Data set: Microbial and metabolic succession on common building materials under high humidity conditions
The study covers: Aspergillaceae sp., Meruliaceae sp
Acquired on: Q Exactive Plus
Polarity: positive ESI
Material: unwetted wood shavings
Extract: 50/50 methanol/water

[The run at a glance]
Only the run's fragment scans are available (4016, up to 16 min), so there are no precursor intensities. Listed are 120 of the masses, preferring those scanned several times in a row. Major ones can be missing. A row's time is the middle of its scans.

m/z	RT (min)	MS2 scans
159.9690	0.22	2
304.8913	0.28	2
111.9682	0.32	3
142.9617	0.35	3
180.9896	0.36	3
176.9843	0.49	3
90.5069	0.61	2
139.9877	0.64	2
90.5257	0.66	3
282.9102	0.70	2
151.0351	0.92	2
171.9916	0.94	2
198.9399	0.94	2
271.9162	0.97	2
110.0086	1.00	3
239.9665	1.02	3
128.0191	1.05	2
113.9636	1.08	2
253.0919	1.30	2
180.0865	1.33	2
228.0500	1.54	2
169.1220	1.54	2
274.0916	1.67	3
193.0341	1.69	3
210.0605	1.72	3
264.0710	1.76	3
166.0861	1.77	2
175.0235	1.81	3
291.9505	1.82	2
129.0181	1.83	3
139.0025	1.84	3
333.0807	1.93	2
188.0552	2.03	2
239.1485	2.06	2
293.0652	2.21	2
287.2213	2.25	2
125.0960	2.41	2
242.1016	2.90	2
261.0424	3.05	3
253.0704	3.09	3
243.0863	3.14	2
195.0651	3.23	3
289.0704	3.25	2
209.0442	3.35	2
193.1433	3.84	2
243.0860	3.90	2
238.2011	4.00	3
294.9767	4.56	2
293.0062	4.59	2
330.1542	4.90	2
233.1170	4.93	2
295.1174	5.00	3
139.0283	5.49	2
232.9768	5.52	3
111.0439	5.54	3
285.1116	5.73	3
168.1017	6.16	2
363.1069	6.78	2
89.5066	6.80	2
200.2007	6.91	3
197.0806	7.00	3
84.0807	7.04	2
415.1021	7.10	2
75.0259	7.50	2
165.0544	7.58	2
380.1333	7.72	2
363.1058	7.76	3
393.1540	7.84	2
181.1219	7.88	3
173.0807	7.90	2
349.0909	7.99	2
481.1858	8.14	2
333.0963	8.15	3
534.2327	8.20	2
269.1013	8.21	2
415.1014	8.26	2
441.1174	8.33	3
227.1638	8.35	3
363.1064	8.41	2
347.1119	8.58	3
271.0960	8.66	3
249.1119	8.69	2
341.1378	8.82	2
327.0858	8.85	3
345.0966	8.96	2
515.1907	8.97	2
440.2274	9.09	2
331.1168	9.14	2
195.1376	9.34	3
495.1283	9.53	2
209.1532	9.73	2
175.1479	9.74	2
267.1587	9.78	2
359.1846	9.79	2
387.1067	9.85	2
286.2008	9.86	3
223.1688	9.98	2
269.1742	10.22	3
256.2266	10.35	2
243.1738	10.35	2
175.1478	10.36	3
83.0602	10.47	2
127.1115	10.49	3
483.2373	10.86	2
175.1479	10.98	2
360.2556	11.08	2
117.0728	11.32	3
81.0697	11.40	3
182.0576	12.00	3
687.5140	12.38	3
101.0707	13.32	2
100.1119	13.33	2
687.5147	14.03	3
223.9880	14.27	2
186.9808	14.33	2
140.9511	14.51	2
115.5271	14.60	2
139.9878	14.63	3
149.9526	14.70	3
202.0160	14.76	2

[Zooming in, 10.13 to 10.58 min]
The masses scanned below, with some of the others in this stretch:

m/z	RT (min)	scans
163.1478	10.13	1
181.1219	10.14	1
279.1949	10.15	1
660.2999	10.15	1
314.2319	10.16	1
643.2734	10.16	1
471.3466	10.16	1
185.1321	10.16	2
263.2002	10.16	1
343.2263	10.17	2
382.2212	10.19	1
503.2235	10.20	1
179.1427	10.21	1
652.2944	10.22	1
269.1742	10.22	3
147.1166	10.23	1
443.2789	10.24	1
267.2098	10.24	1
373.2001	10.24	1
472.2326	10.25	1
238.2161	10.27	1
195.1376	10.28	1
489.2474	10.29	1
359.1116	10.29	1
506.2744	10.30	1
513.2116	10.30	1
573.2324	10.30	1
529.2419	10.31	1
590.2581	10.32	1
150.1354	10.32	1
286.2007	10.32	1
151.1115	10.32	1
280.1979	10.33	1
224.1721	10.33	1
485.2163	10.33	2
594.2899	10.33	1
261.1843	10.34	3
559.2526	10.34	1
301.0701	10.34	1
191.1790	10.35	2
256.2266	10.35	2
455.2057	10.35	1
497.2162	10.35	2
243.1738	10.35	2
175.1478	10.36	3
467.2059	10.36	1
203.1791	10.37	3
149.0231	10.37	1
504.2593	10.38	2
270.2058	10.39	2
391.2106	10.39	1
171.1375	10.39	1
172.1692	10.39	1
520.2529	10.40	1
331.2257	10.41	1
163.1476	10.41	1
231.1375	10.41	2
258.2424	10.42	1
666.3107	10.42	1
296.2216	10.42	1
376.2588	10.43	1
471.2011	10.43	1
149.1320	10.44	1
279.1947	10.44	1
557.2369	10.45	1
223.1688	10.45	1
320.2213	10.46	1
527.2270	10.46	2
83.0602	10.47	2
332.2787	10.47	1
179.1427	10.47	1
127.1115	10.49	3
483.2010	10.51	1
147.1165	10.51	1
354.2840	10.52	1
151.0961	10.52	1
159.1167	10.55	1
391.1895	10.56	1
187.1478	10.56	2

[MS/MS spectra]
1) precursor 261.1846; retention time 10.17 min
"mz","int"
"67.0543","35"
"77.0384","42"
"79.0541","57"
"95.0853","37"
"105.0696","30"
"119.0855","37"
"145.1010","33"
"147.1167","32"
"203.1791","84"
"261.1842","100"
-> Composition C17H25O2+; not identified further.
Peaks:
  67.0543 C5H7+
  77.0384 C6H5+
  79.0541 C6H7+
  95.0853 C7H11+
  105.0696 C8H9+
  119.0855 C9H11+
  145.1010 C11H13+
  147.1167 C11H15+
  203.1791 C15H23+ loss of C2H2O2
  261.1842 precursor

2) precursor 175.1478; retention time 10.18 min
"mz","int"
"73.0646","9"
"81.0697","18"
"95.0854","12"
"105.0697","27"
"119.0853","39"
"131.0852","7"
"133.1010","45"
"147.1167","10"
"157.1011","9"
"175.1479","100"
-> Composition C13H19+; not identified further.
Peaks:
  81.0697 C6H9+ loss of C7H10
  95.0854 C7H11+ loss of C6H8
  105.0697 C8H9+ loss of C5H10
  119.0853 C9H11+ loss of C4H8
  131.0852 C10H11+ loss of C3H8
  133.1010 C10H13+ loss of C3H6
  147.1167 C11H15+ loss of C2H4
  175.1479 precursor
Ranked candidates for C13H20O [M+H-H2O]+:
  2,5,5-trimethyl-1,3,6,7-tetrahydronaphthalen-2-ol, CC1(O)CC=C2C(=CCCC2(C)C)C1: 0.12
  CC1=CC2=CC(O)CC(C)(C)C2CC1 (in silico): 0.03
  something else: 0.85

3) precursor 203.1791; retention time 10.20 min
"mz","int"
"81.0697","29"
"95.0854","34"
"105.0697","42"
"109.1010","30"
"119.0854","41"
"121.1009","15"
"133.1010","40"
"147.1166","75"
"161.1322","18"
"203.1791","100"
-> Composition C15H23+; not identified further.
Peaks:
  81.0697 C6H9+
  95.0854 C7H11+
  105.0697 C8H9+ loss of C7H14
  109.1010 C8H13+ loss of C7H10
  119.0854 C9H11+ loss of C6H12
  121.1009 C9H13+ loss of C6H10
  133.1010 C10H13+ loss of C5H10
  147.1166 C11H15+ loss of C4H8
  161.1322 C12H17+ loss of C3H6
  203.1791 precursor

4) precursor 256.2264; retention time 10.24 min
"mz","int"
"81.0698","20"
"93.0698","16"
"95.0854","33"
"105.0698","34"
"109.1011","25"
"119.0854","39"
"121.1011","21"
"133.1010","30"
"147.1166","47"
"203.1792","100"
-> Ion C15H30NO2+, likely [M+NH4]+ of C15H26O2; structure open.
Peaks:
  81.0698 C6H9+
  93.0698 C7H9+
  95.0854 C7H11+
  105.0698 C8H9+
  109.1011 C8H13+
  119.0854 C9H11+
  121.1011 C9H13+
  133.1010 C10H13+
  203.1792 C15H23+ loss of 2 H2O + NH3

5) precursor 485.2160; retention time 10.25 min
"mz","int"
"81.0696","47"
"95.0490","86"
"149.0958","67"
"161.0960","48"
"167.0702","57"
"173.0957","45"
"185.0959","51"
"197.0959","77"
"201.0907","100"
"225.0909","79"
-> Tentative composition C27H33O8+.
Peaks:
  81.0696 C6H9+
  95.0490 C6H7O+
  149.0958 C10H13O+
  161.0960 C11H13O+
  167.0702 C9H11O3+
  173.0957 C12H13O+
  185.0959 C13H13O+
  197.0959 C14H13O+
  201.0907 C13H13O2+
  225.0909 C15H13O2+

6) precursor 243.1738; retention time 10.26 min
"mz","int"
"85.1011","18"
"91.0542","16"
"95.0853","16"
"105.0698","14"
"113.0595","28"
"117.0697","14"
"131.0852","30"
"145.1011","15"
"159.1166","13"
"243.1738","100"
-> Composition C17H23O+; not identified further.
Peaks:
  85.1011 C6H13+
  91.0542 C7H7+
  95.0853 C7H11+
  105.0698 C8H9+
  117.0697 C9H9+
  131.0852 C10H11+
  145.1011 C11H13+ loss of C6H10O
  159.1166 C12H15+ loss of C5H8O
  243.1738 precursor

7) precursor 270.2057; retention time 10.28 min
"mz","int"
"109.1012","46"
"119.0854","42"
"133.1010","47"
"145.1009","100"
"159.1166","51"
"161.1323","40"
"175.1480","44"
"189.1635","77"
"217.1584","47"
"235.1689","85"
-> Ion C15H28NO3+, likely [M+NH4]+ of C15H24O3; structure open. Likely class: Prenol lipids.
Peaks:
  109.1012 C8H13+
  119.0854 C9H11+
  133.1010 C10H13+
  145.1009 C11H13+
  159.1166 C12H15+
  161.1323 C12H17+
  175.1480 C13H19+
  189.1635 C14H21+
  217.1584 C15H21O+ loss of 2 H2O + NH3
  235.1689 C15H23O2+ loss of H2O + NH3

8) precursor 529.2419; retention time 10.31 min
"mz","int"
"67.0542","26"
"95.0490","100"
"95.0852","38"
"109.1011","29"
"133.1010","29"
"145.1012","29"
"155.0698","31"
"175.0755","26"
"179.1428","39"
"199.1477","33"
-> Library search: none. Tentative formulas, best first: C29H37O9+, score 0.82. Under C29H37O9+: assigned ions: 199.1477 C15H19+, 179.1428 C12H19O+, 175.0755 C11H11O2+, 155.0698 C8H11O3+, 145.1012 C11H13+, 133.1010 C10H13+, 109.1011 C8H13+, 95.0852 C7H11+, 95.0490 C6H7O+, 67.0542 C5H7+.

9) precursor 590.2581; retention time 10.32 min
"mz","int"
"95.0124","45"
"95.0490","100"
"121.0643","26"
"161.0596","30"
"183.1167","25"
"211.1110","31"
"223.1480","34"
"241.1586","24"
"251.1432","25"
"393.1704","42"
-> Tentative composition C30H40NO11+.
Peaks:
  95.0124 C5H3O2+
  95.0490 C6H7O+
  121.0643 C8H9O+
  161.0596 C10H9O2+
  183.1167 C14H15+
  211.1110 C15H15O+
  223.1480 C17H19+
  241.1586 C17H21O+
  251.1432 C18H19O+
  393.1704 C24H25O5+

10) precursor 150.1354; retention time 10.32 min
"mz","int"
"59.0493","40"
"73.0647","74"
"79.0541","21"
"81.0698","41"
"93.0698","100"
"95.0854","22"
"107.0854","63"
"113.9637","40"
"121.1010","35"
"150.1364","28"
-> Composition C11H17+; not identified further. What was isolated is the M+1 isotope of that ion.

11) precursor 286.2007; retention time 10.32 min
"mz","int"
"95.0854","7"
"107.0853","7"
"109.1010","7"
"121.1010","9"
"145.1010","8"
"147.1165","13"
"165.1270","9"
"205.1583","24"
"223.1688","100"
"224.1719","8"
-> Ion C15H28NO4+, likely [M+NH4]+ of C15H24O4; structure open.
Peaks:
  95.0854 C7H11+
  107.0853 C8H11+
  109.1010 C8H13+
  121.1010 C9H13+
  145.1010 C11H13+
  147.1165 C11H15+
  165.1270 C11H17O+
  205.1583 C14H21O+
  223.1688 C14H23O2+ loss of CH5NO2
Ranked candidates for C15H24O4 [M+NH4]+:
  CC(=O)CCC1C(=O)C(C(C)COC=O)CCC1C: 0.07
  CC(=O)CCC1C(=O)C(C(C)C)CCC1(C)OC=O: 0.04
  something else: 0.89

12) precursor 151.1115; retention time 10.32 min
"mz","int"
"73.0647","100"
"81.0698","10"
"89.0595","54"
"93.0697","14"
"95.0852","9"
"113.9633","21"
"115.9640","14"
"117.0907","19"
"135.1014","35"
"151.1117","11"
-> Composition C10H15O+; not identified further. Much of the strong signal is not assigned to this ion.

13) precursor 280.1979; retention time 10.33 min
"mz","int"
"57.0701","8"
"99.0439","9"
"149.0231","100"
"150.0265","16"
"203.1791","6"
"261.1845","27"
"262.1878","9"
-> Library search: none. No formula scored well. Small ions: 99.0439 C5H7O2+, 57.0701 C4H9+.

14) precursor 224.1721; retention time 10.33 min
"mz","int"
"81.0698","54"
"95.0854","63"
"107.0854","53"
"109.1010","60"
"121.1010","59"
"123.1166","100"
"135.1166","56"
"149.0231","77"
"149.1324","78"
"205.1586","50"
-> Tentative composition C14H23O2+. What was isolated is the M+1 isotope of that ion.

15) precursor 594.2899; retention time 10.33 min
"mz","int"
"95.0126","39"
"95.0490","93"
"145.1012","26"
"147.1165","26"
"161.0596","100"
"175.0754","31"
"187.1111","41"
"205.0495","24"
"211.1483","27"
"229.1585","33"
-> Tentative composition C30H44NO11+.
Peaks:
  95.0126 C5H3O2+
  95.0490 C6H7O+
  145.1012 C11H13+
  147.1165 C11H15+
  161.0596 C10H9O2+
  175.0754 C11H11O2+
  187.1111 C13H15O+
  205.0495 C11H9O4+
  211.1483 C16H19+
  229.1585 C16H21O+

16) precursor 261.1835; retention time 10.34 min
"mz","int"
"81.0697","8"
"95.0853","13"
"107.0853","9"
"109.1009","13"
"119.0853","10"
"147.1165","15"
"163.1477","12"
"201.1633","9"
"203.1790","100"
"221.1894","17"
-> Tentative composition C17H25O2+. This scan alone may not settle the call.
Peaks:
  81.0697 C6H9+
  95.0853 C7H11+
  107.0853 C8H11+
  109.1009 C8H13+
  119.0853 C9H11+
  147.1165 C11H15+
  163.1477 C12H19+ loss of C5H6O2
  201.1633 C15H21+ loss of C2H4O2
  203.1790 C15H23+ loss of C2H2O2

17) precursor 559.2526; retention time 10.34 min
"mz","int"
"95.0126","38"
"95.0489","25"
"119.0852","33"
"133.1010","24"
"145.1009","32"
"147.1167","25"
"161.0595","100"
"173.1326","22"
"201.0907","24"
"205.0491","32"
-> Tentatively CC(=O)OC1CC(=O)OC(C)(C)C2CC(OC(C)=O)C3(C)C(CCC4(C)C(c5ccoc5)OC(=O)C5OC543)C12C or a related isomer (C30H38O10, [M+H]+). Likely class: Prenol lipids.
Peaks:
  95.0126 C5H3O2+
  95.0489 C6H7O+
  119.0852 C9H11+
  133.1010 C10H13+
  145.1009 C11H13+
  147.1167 C11H15+
  161.0595 C10H9O2+
  173.1326 C13H17+
  201.0907 C13H13O2+
  205.0491 C11H9O4+
Ranked candidates for C30H38O10 [M+H]+:
  CC(=O)OC1CC(=O)OC(C)(C)C2CC(OC(C)=O)C3(C)C(CCC4(C)C(c5ccoc5)OC(=O)C5OC543)C12C: 0.22
  something else: 0.78

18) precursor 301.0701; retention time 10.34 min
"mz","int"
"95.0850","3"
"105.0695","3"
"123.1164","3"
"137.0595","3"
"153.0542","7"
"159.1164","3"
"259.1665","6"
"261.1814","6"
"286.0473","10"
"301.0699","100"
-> Composition C16H13O6+; not identified further.

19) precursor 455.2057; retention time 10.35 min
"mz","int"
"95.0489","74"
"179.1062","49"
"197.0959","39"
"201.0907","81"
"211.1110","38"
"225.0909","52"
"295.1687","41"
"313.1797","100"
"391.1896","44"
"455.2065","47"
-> Composition C26H31O7+; not identified further.
Peaks:
  95.0489 C6H7O+
  179.1062 C11H15O2+
  197.0959 C14H13O+
  201.0907 C13H13O2+
  211.1110 C15H15O+
  225.0909 C15H13O2+
  295.1687 C20H23O2+
  313.1797 C20H25O3+
  391.1896 C25H27O4+ loss of CH2O2 + H2O
  455.2065 precursor

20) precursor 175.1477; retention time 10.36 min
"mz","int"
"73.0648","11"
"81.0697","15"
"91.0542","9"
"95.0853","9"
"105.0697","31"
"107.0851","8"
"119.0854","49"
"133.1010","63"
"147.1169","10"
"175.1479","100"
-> Composition C13H19+; not identified further.
Peaks:
  81.0697 C6H9+ loss of C7H10
  91.0542 C7H7+ loss of C6H12
  95.0853 C7H11+ loss of C6H8
  105.0697 C8H9+ loss of C5H10
  107.0851 C8H11+ loss of C5H8
  119.0854 C9H11+ loss of C4H8
  133.1010 C10H13+ loss of C3H6
  147.1169 C11H15+ loss of C2H4
  175.1479 precursor
Ranked candidates for C13H20O [M+H-H2O]+:
  2,5,5-trimethyl-1,3,6,7-tetrahydronaphthalen-2-ol, CC1(O)CC=C2C(=CCCC2(C)C)C1: 0.12
  CC1=CC2=CC(O)CC(C)(C)C2CC1 (in silico): 0.03
  something else: 0.85

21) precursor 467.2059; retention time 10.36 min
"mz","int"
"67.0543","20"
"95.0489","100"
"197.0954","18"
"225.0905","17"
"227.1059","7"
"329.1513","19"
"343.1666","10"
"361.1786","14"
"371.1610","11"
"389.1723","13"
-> Tentative composition C27H31O7+.
Peaks:
  67.0543 C5H7+
  95.0489 C6H7O+
  197.0954 C14H13O+
  225.0905 C15H13O2+
  227.1059 C15H15O2+
  361.1786 C24H25O3+

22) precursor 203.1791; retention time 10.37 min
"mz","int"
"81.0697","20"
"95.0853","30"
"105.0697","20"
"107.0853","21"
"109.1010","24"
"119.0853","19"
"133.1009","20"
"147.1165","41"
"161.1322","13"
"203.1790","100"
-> Composition C15H23+; not identified further.
Peaks:
  81.0697 C6H9+
  95.0853 C7H11+
  105.0697 C8H9+ loss of C7H14
  107.0853 C8H11+ loss of C7H12
  109.1010 C8H13+ loss of C7H10
  119.0853 C9H11+ loss of C6H12
  133.1009 C10H13+ loss of C5H10
  147.1165 C11H15+ loss of C4H8
  161.1322 C12H17+ loss of C3H6
  203.1790 precursor

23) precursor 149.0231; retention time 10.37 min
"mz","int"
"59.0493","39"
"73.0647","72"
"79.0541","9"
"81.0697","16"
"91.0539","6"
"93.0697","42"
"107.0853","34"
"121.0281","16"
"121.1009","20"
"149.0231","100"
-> Tentative composition C8H5O3+. May be an in-source fragment. Much of the strong signal is not assigned to this ion.

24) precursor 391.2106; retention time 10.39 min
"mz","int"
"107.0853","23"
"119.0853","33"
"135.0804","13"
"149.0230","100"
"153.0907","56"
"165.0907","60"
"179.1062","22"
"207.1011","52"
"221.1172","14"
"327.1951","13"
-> Composition C22H31O6+; not identified further.
Peaks:
  107.0853 C8H11+
  119.0853 C9H11+
  135.0804 C9H11O+
  149.0230 C8H5O3+
  153.0907 C9H13O2+
  165.0907 C10H13O2+
  179.1062 C11H15O2+
  207.1011 C12H15O3+
  221.1172 C13H17O3+
  327.1951 C21H27O3+ loss of CH2O2 + H2O

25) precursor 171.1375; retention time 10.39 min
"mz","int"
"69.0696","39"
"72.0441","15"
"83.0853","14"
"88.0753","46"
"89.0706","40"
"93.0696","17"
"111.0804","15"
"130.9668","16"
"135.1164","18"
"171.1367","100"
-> Ion C10H19O2+, likely [M+H]+ of C10H18O2; structure open.

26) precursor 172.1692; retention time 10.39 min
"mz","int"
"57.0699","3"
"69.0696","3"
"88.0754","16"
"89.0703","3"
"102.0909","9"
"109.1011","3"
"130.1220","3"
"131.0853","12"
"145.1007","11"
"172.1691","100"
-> Ion C10H22NO+, likely [M+H]+ of C10H21NO; structure open.
Peaks:
  57.0699 C4H9+
  69.0696 C5H9+
  88.0754 C4H10NO+ loss of C6H12
  102.0909 C5H12NO+ loss of C5H10
  109.1011 C8H13+
  130.1220 C7H16NO+ loss of C3H6
  172.1691 precursor
Ranked candidates for C10H21NO [M+H]+:
  Decanamide, CCCCCCCCCC(N)=O: 0.36
  something else: 0.64

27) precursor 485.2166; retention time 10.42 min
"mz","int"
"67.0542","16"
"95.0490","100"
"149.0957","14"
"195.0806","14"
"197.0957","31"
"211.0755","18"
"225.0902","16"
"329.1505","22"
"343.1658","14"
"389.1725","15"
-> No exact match. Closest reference: 8-Hydroxycarapinic Acid, CC1(C)C(=O)C2CC3(O)C4=CC(=O)OC(c5ccoc5)C4(C)CCC3C(C)(C2=O)C1CC(=O)O ([M+H]+ 471.2013), shifted by +14.0157 (+CH2). Ion C27H33O8+, neutral C27H32O8. The link is tentative.
Peaks:
  67.0542 C5H7+
  95.0490 C6H7O+
  195.0806 C14H11O+
  197.0957 C14H13O+
  211.0755 C14H11O2+
  225.0902 C15H13O2+

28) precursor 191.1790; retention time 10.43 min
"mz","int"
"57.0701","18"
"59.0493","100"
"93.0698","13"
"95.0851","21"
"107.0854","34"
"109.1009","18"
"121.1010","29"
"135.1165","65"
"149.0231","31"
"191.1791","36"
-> Tentative composition C14H23+. This scan alone may not settle the call.
Peaks:
  57.0701 C4H9+
  93.0698 C7H9+ loss of C7H14
  95.0851 C7H11+ loss of C7H12
  107.0854 C8H11+ loss of C6H12
  109.1009 C8H13+ loss of C6H10
  121.1010 C9H13+ loss of C5H10
  135.1165 C10H15+ loss of C4H8
  191.1791 precursor

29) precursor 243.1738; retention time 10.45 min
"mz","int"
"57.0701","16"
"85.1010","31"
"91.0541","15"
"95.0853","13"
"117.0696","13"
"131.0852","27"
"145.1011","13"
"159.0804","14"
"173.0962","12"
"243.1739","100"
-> Composition C17H23O+; not identified further.
Peaks:
  57.0701 C4H9+
  85.1010 C6H13+
  91.0541 C7H7+
  95.0853 C7H11+
  117.0696 C9H9+
  131.0852 C10H11+
  145.1011 C11H13+ loss of C6H10O
  159.0804 C11H11O+ loss of C6H12
  173.0962 C12H13O+ loss of C5H10
  243.1739 precursor

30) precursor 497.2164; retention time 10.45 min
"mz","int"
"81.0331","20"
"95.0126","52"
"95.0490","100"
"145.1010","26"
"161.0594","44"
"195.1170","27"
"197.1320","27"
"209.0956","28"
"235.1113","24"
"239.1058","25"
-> Ion C28H33O8+, likely [M+H]+ of C28H32O8; structure open.
Peaks:
  81.0331 C5H5O+
  95.0126 C5H3O2+
  95.0490 C6H7O+
  145.1010 C11H13+
  161.0594 C10H9O2+
  195.1170 C15H15+
  197.1320 C15H17+
  209.0956 C15H13O+
  235.1113 C17H15O+
  239.1058 C16H15O2+

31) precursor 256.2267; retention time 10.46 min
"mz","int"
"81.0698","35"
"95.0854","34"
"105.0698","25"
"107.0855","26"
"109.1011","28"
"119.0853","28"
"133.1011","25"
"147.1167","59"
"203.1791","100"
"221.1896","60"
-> Ion C15H30NO2+, likely [M+NH4]+ of C15H26O2; structure open.
Peaks:
  81.0698 C6H9+
  95.0854 C7H11+
  105.0698 C8H9+
  107.0855 C8H11+
  109.1011 C8H13+
  119.0853 C9H11+
  133.1011 C10H13+
  203.1791 C15H23+ loss of 2 H2O + NH3
  221.1896 C15H25O+ loss of H2O + NH3

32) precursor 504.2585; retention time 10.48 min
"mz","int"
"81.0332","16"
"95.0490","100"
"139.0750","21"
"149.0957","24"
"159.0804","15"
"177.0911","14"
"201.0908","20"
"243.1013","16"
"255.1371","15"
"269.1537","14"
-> Tentatively 6-hydroxyangolensic acid methyl ester, C=C1C2CCC3(C)C(c4ccoc4)OC(=O)CC13OC1CC(=O)C(C)(C)C(C(O)C(=O)OC)C12C or a related isomer (C27H34O8, [M+NH4]+).
Peaks:
  81.0332 C5H5O+
  95.0490 C6H7O+
  139.0750 C8H11O2+
  149.0957 C10H13O+
  159.0804 C11H11O+
  177.0911 C11H13O2+
  201.0908 C13H13O2+
  243.1013 C15H15O3+
  255.1371 C17H19O2+
  269.1537 C18H21O2+
Ranked candidates for C27H34O8 [M+NH4]+:
  6-hydroxyangolensic acid methyl ester, C=C1C2CCC3(C)C(c4ccoc4)OC(=O)CC13OC1CC(=O)C(C)(C)C(C(O)C(=O)OC)C12C: 0.27
  C=C1C2CCC3(C)C(c4ccco4)OC(=O)CC13OC1CC(=O)C(C)(C)C(C(O)C(=O)OC)C12C: 0.14
  something else: 0.59

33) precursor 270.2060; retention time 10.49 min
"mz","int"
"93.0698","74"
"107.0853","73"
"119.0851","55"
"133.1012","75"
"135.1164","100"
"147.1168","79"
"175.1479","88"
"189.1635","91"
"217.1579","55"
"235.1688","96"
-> Ion C15H28NO3+, likely [M+NH4]+ of C15H24O3; structure open.
Peaks:
  93.0698 C7H9+
  107.0853 C8H11+
  119.0851 C9H11+
  133.1012 C10H13+
  135.1164 C10H15+
  147.1168 C11H15+
  175.1479 C13H19+
  189.1635 C14H21+
  217.1579 C15H21O+ loss of 2 H2O + NH3
  235.1688 C15H23O2+ loss of H2O + NH3

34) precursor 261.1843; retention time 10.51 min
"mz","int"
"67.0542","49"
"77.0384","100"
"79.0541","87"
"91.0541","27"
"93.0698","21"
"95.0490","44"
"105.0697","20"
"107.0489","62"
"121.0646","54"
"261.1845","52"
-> Composition C17H25O2+; not identified further.
Peaks:
  67.0542 C5H7+
  77.0384 C6H5+
  79.0541 C6H7+
  91.0541 C7H7+
  93.0698 C7H9+
  95.0490 C6H7O+
  105.0697 C8H9+
  107.0489 C7H7O+
  121.0646 C8H9O+
  261.1845 precursor

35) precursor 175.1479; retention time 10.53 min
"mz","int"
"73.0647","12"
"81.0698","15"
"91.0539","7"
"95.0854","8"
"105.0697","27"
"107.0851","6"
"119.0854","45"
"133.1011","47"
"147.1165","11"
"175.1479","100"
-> Composition C13H19+; not identified further.
Peaks:
  81.0698 C6H9+ loss of C7H10
  91.0539 C7H7+ loss of C6H12
  95.0854 C7H11+ loss of C6H8
  105.0697 C8H9+ loss of C5H10
  107.0851 C8H11+ loss of C5H8
  119.0854 C9H11+ loss of C4H8
  133.1011 C10H13+ loss of C3H6
  147.1165 C11H15+ loss of C2H4
  175.1479 precursor

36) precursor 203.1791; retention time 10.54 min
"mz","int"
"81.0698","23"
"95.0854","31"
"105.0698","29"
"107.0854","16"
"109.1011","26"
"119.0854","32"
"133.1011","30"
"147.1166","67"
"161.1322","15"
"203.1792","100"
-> Composition C15H23+; not identified further.
Peaks:
  81.0698 C6H9+
  95.0854 C7H11+
  105.0698 C8H9+ loss of C7H14
  107.0854 C8H11+ loss of C7H12
  109.1011 C8H13+ loss of C7H10
  119.0854 C9H11+ loss of C6H12
  133.1011 C10H13+ loss of C5H10
  147.1166 C11H15+ loss of C4H8
  161.1322 C12H17+ loss of C3H6
  203.1792 precursor

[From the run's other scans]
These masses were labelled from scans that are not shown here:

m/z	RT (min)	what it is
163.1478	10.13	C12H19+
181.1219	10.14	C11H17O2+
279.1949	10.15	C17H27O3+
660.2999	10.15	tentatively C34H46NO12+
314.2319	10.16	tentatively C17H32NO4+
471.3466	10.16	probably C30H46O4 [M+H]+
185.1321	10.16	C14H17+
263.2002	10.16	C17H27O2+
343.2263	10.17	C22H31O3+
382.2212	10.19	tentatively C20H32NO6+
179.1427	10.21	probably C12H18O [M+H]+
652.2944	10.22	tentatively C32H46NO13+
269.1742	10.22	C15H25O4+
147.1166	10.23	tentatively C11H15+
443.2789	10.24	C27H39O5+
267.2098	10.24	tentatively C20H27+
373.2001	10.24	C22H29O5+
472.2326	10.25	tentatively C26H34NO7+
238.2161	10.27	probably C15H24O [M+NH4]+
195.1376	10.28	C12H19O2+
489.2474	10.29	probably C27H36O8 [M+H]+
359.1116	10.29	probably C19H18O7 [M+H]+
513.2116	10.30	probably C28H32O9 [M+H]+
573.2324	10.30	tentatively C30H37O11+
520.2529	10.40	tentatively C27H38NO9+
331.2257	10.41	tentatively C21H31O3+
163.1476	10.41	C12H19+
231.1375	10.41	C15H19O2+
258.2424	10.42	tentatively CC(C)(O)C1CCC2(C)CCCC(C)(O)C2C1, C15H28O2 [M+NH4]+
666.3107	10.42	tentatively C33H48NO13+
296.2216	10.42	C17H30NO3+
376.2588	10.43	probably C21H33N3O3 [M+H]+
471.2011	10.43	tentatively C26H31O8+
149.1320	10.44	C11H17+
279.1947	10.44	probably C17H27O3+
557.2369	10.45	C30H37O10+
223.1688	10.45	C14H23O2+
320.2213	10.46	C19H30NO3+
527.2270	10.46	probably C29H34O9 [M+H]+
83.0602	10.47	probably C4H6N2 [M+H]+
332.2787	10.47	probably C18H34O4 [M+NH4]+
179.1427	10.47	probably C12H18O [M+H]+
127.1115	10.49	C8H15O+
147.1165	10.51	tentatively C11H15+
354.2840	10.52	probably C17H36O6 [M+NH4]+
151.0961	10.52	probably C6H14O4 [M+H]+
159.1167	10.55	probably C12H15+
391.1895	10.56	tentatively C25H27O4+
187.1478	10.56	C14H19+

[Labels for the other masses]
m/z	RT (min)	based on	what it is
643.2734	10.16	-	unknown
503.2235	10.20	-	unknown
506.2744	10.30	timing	probably [M+NH4]+ of the molecule that gives 489.2474 (C27H36O8)
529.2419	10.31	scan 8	unknown
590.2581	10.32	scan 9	tentatively C30H40NO11+
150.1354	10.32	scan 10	perhaps an isotope peak of C11H17+
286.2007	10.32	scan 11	probably C15H24O4 [M+NH4]+
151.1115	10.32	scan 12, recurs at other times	probably C10H15O+ (the spectrum may be mixed) (perhaps background, or a peak's tail)
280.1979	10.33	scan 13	unknown
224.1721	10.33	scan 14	perhaps an isotope peak of C14H23O2+
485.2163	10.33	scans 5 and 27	probably C27H32O8 [M+H]+
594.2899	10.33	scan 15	tentatively C30H44NO11+
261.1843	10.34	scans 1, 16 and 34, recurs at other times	C17H25O2+ (perhaps background, or a peak's tail)
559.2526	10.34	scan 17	tentatively CC(=O)OC1CC(=O)OC(C)(C)C2CC(OC(C)=O)C3(C)C(CCC4(C)C(c5ccoc5)OC(=O)C5OC543)C12C or an isomer, C30H38O10 [M+H]+
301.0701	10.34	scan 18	probably C16H13O6+
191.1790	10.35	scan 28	tentatively C14H23+
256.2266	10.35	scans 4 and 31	probably C15H26O2 [M+NH4]+
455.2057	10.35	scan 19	C26H31O7+
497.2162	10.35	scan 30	probably C28H32O8 [M+H]+
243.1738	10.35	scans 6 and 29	C17H23O+
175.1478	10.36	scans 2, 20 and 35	C13H19+
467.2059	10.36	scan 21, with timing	probably [M+H-H2O]+ of the molecule that gives 485.2163 (C27H32O8)
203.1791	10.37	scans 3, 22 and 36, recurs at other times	C15H23+ (perhaps background, or a peak's tail)
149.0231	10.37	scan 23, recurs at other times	tentatively C8H5O3+ (the spectrum may be mixed) (perhaps background, or a peak's tail)
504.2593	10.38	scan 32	tentatively 6-hydroxyangolensic acid methyl ester or an isomer, C27H34O8 [M+NH4]+
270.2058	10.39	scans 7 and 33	probably C15H24O3 [M+NH4]+
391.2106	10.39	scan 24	C22H31O6+
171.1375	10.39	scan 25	probably C10H18O2 [M+H]+
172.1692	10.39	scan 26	probably C10H21NO [M+H]+
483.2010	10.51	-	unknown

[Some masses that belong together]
- At 10.29 min, 2 masses probably come from one molecule, C27H36O8: 489.2474 [M+H]+ and 506.2744 [M+NH4]+.
- At 10.33 min, 2 masses probably come from one molecule, C27H32O8: 485.2163 [M+H]+ and 467.2059 [M+H-H2O]+.